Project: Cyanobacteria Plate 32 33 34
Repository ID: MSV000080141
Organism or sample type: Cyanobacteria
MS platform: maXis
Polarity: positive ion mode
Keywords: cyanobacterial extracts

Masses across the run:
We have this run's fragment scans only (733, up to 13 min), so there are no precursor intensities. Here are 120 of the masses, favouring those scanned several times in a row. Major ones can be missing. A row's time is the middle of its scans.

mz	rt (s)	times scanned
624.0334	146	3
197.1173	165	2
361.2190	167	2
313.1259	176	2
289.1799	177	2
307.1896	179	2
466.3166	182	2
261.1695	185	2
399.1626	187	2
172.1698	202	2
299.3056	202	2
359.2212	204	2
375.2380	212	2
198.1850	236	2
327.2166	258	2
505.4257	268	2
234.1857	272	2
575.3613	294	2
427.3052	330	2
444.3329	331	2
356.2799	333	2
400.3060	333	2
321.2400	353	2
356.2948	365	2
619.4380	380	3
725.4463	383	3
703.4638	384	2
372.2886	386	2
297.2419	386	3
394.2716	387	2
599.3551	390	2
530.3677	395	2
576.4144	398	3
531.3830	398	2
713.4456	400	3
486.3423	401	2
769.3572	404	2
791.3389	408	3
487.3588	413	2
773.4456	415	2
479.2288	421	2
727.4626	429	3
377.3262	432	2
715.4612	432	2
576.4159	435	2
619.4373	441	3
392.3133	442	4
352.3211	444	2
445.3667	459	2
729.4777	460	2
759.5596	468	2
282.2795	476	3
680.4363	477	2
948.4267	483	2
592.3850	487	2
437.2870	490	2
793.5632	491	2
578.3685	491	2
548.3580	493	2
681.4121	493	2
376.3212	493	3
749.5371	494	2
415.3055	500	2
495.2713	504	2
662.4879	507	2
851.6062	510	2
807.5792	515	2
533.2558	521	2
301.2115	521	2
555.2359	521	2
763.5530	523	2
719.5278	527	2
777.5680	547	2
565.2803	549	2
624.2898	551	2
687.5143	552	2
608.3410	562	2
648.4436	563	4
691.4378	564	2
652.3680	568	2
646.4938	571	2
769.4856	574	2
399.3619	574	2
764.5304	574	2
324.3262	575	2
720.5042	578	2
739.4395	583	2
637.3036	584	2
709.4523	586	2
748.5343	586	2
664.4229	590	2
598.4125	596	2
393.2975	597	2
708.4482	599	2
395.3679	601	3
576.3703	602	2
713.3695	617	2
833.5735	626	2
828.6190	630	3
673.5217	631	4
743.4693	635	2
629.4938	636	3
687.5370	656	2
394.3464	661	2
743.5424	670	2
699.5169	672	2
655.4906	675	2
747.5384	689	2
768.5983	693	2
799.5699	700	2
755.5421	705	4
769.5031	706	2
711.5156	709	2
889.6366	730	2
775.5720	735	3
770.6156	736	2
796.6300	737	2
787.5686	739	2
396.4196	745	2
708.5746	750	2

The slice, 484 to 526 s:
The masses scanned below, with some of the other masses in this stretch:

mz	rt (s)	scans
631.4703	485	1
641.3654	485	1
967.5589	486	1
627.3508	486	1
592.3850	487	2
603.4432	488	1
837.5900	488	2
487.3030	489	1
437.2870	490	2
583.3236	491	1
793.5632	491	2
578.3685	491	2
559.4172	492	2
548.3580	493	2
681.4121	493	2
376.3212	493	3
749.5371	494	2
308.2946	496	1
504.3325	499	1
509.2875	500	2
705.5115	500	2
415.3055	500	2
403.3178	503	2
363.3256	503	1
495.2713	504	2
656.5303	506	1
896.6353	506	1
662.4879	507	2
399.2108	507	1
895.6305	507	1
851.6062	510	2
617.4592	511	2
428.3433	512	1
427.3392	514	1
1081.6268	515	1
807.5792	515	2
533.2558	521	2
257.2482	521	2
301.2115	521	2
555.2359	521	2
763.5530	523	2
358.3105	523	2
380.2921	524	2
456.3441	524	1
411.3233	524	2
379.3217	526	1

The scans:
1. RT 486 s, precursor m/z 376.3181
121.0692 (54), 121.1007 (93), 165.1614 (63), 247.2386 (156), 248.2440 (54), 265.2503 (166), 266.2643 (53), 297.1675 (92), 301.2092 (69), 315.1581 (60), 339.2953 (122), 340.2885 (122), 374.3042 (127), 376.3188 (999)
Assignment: Composition C22H43NNaO2+; not identified further. Another ion of the same compound would help confirm this.

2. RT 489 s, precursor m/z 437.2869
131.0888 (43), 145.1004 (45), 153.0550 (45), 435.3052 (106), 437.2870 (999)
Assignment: Best ion formula, uncertain: C23H42NaO6+. Another ion of the same compound would help confirm this.

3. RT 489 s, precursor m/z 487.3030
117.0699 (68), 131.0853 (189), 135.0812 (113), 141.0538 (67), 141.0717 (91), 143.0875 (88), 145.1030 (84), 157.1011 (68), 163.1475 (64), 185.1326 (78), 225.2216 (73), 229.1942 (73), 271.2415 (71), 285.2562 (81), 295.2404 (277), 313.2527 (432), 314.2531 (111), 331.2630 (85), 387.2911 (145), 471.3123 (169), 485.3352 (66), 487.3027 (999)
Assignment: Best ion formula, uncertain: C27H44NaO6+. A better scan would help confirm this.
Peak assignments: 117.0699: C9H9+; 131.0853: C10H11+; 135.0812: C9H11O+; 141.0538: C7H9O3+; 157.1011: C12H13+; 163.1475: C12H19+; 185.1326: C14H17+; 225.2216: C15H29O+; 229.1942: C17H25+; 271.2415: C20H31+; 313.2527: C22H33O+; 331.2630: C22H35O2+; 387.2911: C25H39O3+; 487.3027: precursor

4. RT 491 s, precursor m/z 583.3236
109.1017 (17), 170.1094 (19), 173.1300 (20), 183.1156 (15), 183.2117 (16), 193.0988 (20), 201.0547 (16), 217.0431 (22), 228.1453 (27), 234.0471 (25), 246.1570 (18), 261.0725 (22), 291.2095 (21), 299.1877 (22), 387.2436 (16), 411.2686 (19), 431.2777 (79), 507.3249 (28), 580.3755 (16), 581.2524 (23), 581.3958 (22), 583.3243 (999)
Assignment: Best ion formula, uncertain: C32H48NaO8+. A better scan would help confirm this.
Peak assignments: 109.1017: C8H13+; 170.1094: C13H14+•; 183.1156: C14H15+; 183.2117: C13H27+; 201.0547: C12H9O3+; 261.0725: C12H14NaO5+; 411.2686: C30H35O+; 583.3243: precursor

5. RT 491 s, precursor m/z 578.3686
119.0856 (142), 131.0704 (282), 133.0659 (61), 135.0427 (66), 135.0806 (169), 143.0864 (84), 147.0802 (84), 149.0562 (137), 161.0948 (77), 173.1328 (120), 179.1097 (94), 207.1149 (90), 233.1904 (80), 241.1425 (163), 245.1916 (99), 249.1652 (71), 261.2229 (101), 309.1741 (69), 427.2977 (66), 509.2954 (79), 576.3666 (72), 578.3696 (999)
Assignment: Best ion formula, uncertain: C32H52NO8+. Another ion of the same compound would help confirm this.
Peak assignments: 119.0856: C9H11+; 131.0704: C6H11O3+; 135.0806: C9H11O+; 143.0864: C11H11+; 147.0802: C10H11O+; 173.1328: C13H17+; 233.1904: C16H25O+; 241.1425: C13H21O4+; 249.1652: C19H21+; 261.2229: C18H29O+; 309.1741: C20H23NO2+•; 427.2977: C31H39O+; 509.2954: C27H43NO8+•

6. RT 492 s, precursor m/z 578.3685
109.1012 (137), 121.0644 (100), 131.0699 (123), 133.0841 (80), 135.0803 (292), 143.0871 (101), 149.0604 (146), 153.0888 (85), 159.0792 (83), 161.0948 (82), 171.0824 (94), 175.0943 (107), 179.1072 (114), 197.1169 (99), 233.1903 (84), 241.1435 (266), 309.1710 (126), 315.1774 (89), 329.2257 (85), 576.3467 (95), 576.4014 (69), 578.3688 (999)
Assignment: Best ion formula, uncertain: C32H52NO8+. Another ion of the same compound would help confirm this.
Peak assignments: 109.1012: C8H13+; 121.0644: C8H9O+; 131.0699: C6H11O3+; 135.0803: C9H11O+; 149.0604: C9H9O2+; 179.1072: C11H15O2+; 197.1169: C11H17O3+; 233.1903: C16H25O+; 241.1435: C13H21O4+; 309.1710: C17H25O5+; 578.3688: precursor

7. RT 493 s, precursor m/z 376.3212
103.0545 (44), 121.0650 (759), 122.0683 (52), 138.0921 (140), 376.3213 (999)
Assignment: Composition C24H42NO2+; not identified further. Class: Phenols.
Peak assignments: 103.0545: C8H7+; 121.0650: C8H9O+; 138.0921: C8H12NO+; 376.3213: precursor

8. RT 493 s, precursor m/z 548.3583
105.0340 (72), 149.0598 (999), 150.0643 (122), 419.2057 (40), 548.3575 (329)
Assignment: Likely formula C31H46O7 ([M+NH4]+, ion C31H50NO7+).
Possible structures for C31H46O7 [M+NH4]+ (probability): CC(C)(C)CC(C)(C)c1ccc(OCCOCCOCCOCCOCCOC(=O)c2ccccc2)cc1 (in silico): 0.16; CCCCCCCCc1ccc(OCCOCCOCCOCCOCCOC(=O)c2ccccc2)cc1: 0.14; not listed: 0.70
Peak assignments: 105.0340: C7H5O+; 149.0598: C9H9O2+; 419.2057: C23H31O7+; 548.3575: precursor

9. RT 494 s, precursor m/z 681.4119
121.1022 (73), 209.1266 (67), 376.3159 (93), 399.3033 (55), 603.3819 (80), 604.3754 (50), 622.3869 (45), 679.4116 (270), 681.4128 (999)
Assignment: Best ion formula, uncertain: C42H58NaO6+.

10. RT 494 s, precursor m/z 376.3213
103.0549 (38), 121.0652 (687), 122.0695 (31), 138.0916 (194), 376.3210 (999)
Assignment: Composition C24H42NO2+; not identified further.
Peak assignments: 103.0549: C8H7+; 121.0652: C8H9O+; 138.0916: C8H12NO+; 376.3210: precursor

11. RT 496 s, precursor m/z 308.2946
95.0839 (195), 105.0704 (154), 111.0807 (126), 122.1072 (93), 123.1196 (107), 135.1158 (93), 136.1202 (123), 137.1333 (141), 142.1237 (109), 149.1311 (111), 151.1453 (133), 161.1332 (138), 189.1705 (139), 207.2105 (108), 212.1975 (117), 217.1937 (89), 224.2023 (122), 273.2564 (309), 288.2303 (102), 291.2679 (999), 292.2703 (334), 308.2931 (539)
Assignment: Tentatively the lipid FA 20:2 amide (C20H37NO, [M+H]+).
Peak assignments: 105.0704: C8H9+; 111.0807: C7H11O+; 135.1158: C10H15+; 137.1333: C10H17+; 142.1237: C8H16NO+; 161.1332: C12H17+; 207.2105: C15H27+; 224.2023: C14H26NO+ (C6H12 lost); 273.2564: C20H33+ (H2O + NH3 lost); 291.2679: C20H35O+ (NH3 lost); 308.2931: precursor

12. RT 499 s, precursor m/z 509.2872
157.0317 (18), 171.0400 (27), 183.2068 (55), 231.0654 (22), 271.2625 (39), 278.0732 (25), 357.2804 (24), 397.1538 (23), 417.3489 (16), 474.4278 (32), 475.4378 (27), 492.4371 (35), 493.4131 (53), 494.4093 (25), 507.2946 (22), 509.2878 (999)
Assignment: Composition C29H42NaO6+; not identified further. Another ion of the same compound would help confirm this.

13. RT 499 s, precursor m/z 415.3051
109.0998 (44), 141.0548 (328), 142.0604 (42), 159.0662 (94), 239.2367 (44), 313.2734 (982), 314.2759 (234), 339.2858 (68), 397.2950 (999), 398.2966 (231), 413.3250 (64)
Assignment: Best ion formula, uncertain: C23H43O6+.
Peak assignments: 141.0548: C7H9O3+; 239.2367: C16H31O+; 313.2734: C19H37O3+; 397.2950: C23H41O5+ (H2O lost)

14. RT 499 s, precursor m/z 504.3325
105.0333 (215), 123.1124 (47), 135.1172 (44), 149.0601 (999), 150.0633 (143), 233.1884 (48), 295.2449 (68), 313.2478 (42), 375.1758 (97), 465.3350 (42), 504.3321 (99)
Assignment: Composition C29H46NO6+; not identified further.
Peak assignments: 105.0333: C7H5O+; 135.1172: C10H15+; 149.0601: C9H9O2+; 233.1884: C16H25O+; 504.3321: precursor

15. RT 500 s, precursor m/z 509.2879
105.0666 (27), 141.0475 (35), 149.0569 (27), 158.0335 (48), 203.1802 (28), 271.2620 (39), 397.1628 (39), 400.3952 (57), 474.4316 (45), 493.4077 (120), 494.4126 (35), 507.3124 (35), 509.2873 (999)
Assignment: Composition C29H42NaO6+; not identified further. Another ion of the same compound would help confirm this.

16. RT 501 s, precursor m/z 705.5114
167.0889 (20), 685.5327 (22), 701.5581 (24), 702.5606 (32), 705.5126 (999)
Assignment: Best ion formula, uncertain: C36H74NaO11+. Another ion of the same compound would help confirm this.

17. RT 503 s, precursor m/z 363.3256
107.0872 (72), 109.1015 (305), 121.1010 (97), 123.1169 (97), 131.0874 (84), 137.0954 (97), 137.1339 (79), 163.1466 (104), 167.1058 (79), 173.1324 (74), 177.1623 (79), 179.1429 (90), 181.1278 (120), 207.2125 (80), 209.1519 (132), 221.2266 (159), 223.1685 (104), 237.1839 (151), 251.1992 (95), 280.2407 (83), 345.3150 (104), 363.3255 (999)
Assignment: Best ion formula, uncertain: C24H43O2+.
Possible structures for C24H42O2 [M+H]+ (probability): 5beta-Cholane-3alpha,24-diol, CC(CCCO)C1CCC2C3CCC4CC(O)CCC4(C)C3CCC12C: 0.06; CC(CCC(O)O)C1CCC2C3CCC4CCCCC4(C)C3CCC12C: 0.04; CCC1C(O)C2C3CCC(C(C)CO)C3(C)CCC2C2(C)CCCCC12: 0.03; not listed: 0.87
Peak assignments: 109.1015: C8H13+; 121.1010: C9H13+; 123.1169: C9H15+; 137.0954: C9H13O+; 167.1058: C10H15O2+; 173.1324: C13H17+; 179.1429: C12H19O+; 221.2266: C16H29+; 223.1685: C14H23O2+; 237.1839: C15H25O2+; 251.1992: C16H27O2+; 345.3150: C24H41O+ (H2O lost); 363.3255: precursor

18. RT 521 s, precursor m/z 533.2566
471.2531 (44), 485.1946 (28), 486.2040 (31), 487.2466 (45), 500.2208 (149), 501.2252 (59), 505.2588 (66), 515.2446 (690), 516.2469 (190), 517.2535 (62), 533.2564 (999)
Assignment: Likely formula C33H32N4O3 ([M+H]+, ion C33H33N4O3+). Class: Tetrapyrroles and derivatives.
Peak assignments: 471.2531: C32H31N4+ (CH2O3 lost); 485.1946: C31H25N4O2+; 487.2466: C32H31N4O+ (CH2O2 lost); 500.2208: C32H28N4O2+•; 505.2588: C32H33N4O2+ (CO lost); 515.2446: C33H31N4O2+ (H2O lost); 533.2564: precursor

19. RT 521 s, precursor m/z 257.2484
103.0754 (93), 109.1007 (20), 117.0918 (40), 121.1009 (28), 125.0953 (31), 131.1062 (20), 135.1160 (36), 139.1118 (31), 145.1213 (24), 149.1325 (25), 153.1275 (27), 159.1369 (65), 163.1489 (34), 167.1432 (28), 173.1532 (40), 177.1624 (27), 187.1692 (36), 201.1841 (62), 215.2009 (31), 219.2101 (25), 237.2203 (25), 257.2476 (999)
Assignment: Likely formula C16H32O2 ([M+H]+, ion C16H33O2+).
Possible structures for C16H32O2 [M+H]+ (probability): Palmitic acid, CCCCCCCCCCCCCCCC(=O)O: 0.27; Methyl pentadecanoate, CCCCCCCCCCCCCCC(=O)OC: 0.17; not listed: 0.56
Peak assignments: 103.0754: C5H11O2+; 109.1007: C8H13+; 117.0918: C6H13O2+; 121.1009: C9H13+; 125.0953: C8H13O+; 131.1062: C7H15O2+; 135.1160: C10H15+; 139.1118: C9H15O+; 145.1213: C8H17O2+; 159.1369: C9H19O2+ (C7H14 lost); 173.1532: C10H21O2+ (C6H12 lost); 187.1692: C11H23O2+ (C5H10 lost); 201.1841: C12H25O2+ (C4H8 lost); 215.2009: C13H27O2+ (C3H6 lost); 257.2476: precursor

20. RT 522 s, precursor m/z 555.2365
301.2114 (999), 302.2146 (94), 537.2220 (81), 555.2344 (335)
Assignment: Appears at about the same time as scan 18, and together they fit one molecule, C33H32N4O3, as [M+H]+ there and [M+Na]+ here. That would make the ion C33H32N4NaO3+.

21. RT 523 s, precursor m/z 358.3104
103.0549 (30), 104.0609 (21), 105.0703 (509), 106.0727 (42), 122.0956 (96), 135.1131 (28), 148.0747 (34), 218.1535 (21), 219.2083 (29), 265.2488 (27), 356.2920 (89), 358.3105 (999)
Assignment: Likely formula C24H39NO ([M+H]+, ion C24H40NO+).
Peak assignments: 103.0549: C8H7+; 105.0703: C8H9+; 122.0956: C8H12N+; 148.0747: C9H10NO+; 218.1535: C14H20NO+; 358.3105: precursor

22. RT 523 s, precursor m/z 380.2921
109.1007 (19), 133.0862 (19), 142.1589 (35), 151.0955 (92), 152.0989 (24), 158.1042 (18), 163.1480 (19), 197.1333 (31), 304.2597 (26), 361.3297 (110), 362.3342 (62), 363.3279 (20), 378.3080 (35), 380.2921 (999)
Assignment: Elutes with scan 21, and the two masses fit one molecule, C24H39NO, as [M+H]+ there and [M+Na]+ here. That would make the ion C24H39NNaO+.

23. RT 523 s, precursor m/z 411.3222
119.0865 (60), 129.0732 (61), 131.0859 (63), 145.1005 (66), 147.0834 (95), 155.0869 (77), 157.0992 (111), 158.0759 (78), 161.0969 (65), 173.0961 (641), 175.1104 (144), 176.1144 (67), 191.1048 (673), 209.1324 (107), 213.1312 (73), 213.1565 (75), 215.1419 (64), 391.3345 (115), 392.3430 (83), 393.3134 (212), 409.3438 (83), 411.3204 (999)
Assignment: Small ions: 145.1005 C11H13+, 131.0859 C10H11+, 119.0865 C9H11+. Formula candidates: C26H44NaO2+ 0.19.

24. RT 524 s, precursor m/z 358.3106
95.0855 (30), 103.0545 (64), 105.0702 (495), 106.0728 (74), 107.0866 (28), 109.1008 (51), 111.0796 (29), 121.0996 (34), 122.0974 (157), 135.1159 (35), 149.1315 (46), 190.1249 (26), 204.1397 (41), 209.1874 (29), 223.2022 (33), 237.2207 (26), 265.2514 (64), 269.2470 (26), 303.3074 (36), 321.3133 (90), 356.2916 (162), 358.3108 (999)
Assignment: Likely formula C24H39NO ([M+H]+, ion C24H40NO+).
Peak assignments: 95.0855: C7H11+; 103.0545: C8H7+; 105.0702: C8H9+; 109.1008: C8H13+; 111.0796: C7H11O+; 122.0974: C8H12N+; 135.1159: C10H15+; 149.1315: C11H17+; 237.2207: C16H29O+; 265.2514: C18H33O+ (C6H7N lost); 358.3108: precursor

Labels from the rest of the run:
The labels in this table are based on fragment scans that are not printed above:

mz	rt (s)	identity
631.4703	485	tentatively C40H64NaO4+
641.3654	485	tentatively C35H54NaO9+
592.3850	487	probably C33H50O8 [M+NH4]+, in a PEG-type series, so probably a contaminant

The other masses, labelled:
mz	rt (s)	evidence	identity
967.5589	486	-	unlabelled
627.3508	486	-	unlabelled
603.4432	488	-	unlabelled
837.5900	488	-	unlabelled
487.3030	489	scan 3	tentatively C27H44NaO6+
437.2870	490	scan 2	tentatively C23H42NaO6+
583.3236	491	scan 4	tentatively C32H48NaO8+
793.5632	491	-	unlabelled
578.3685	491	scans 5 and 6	tentatively C32H52NO8+
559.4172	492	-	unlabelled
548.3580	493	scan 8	probably C31H46O7 [M+NH4]+, in a PEG-type series, so probably a contaminant
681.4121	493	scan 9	tentatively C42H58NaO6+
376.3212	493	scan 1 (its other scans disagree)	probably C22H43NNaO2+
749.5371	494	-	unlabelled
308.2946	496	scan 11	tentatively FA 20:2 amide, C20H37NO [M+H]+
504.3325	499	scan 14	C29H46NO6+, in a PEG-type series, so probably a contaminant
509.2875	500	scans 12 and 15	probably C29H42NaO6+
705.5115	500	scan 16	tentatively C36H74NaO11+
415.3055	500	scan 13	tentatively C23H43O6+
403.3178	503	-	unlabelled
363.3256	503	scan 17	tentatively C24H43O2+
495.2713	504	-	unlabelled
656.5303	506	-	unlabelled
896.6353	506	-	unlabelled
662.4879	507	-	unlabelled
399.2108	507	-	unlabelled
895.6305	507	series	probably a PEG-type polymer or detergent, in a series with steps of C2H4O
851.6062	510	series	probably a PEG-type polymer or detergent, in a series with steps of C2H4O
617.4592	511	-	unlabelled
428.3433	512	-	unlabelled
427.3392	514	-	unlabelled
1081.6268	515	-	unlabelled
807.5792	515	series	probably a PEG-type polymer or detergent, in a series with steps of C2H4O
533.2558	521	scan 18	probably C33H32N4O3 [M+H]+
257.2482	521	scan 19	probably C16H32O2 [M+H]+
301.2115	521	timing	probably [M+2Na-H]+ of the molecule that gives 257.2482 (C16H32O2)
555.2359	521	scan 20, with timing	probably [M+Na]+ of the molecule that gives 533.2558 (C33H32N4O3)
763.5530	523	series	probably a PEG-type polymer or detergent, in a series with steps of C2H4O
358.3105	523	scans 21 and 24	probably C24H39NO [M+H]+
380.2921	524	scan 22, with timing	probably [M+Na]+ of the molecule that gives 358.3105 (C24H39NO)
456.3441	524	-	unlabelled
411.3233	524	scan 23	unlabelled
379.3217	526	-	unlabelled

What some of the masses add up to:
- At 521 s, 2 masses probably come from one molecule, C33H32N4O3: 533.2558 [M+H]+ and 555.2359 [M+Na]+.
- At 521 s, 2 masses probably come from one molecule, C16H32O2: 257.2482 [M+H]+ and 301.2115 [M+2Na-H]+.
- At 523 s, 2 masses probably come from one molecule, C24H39NO: 358.3105 [M+H]+ and 380.2921 [M+Na]+.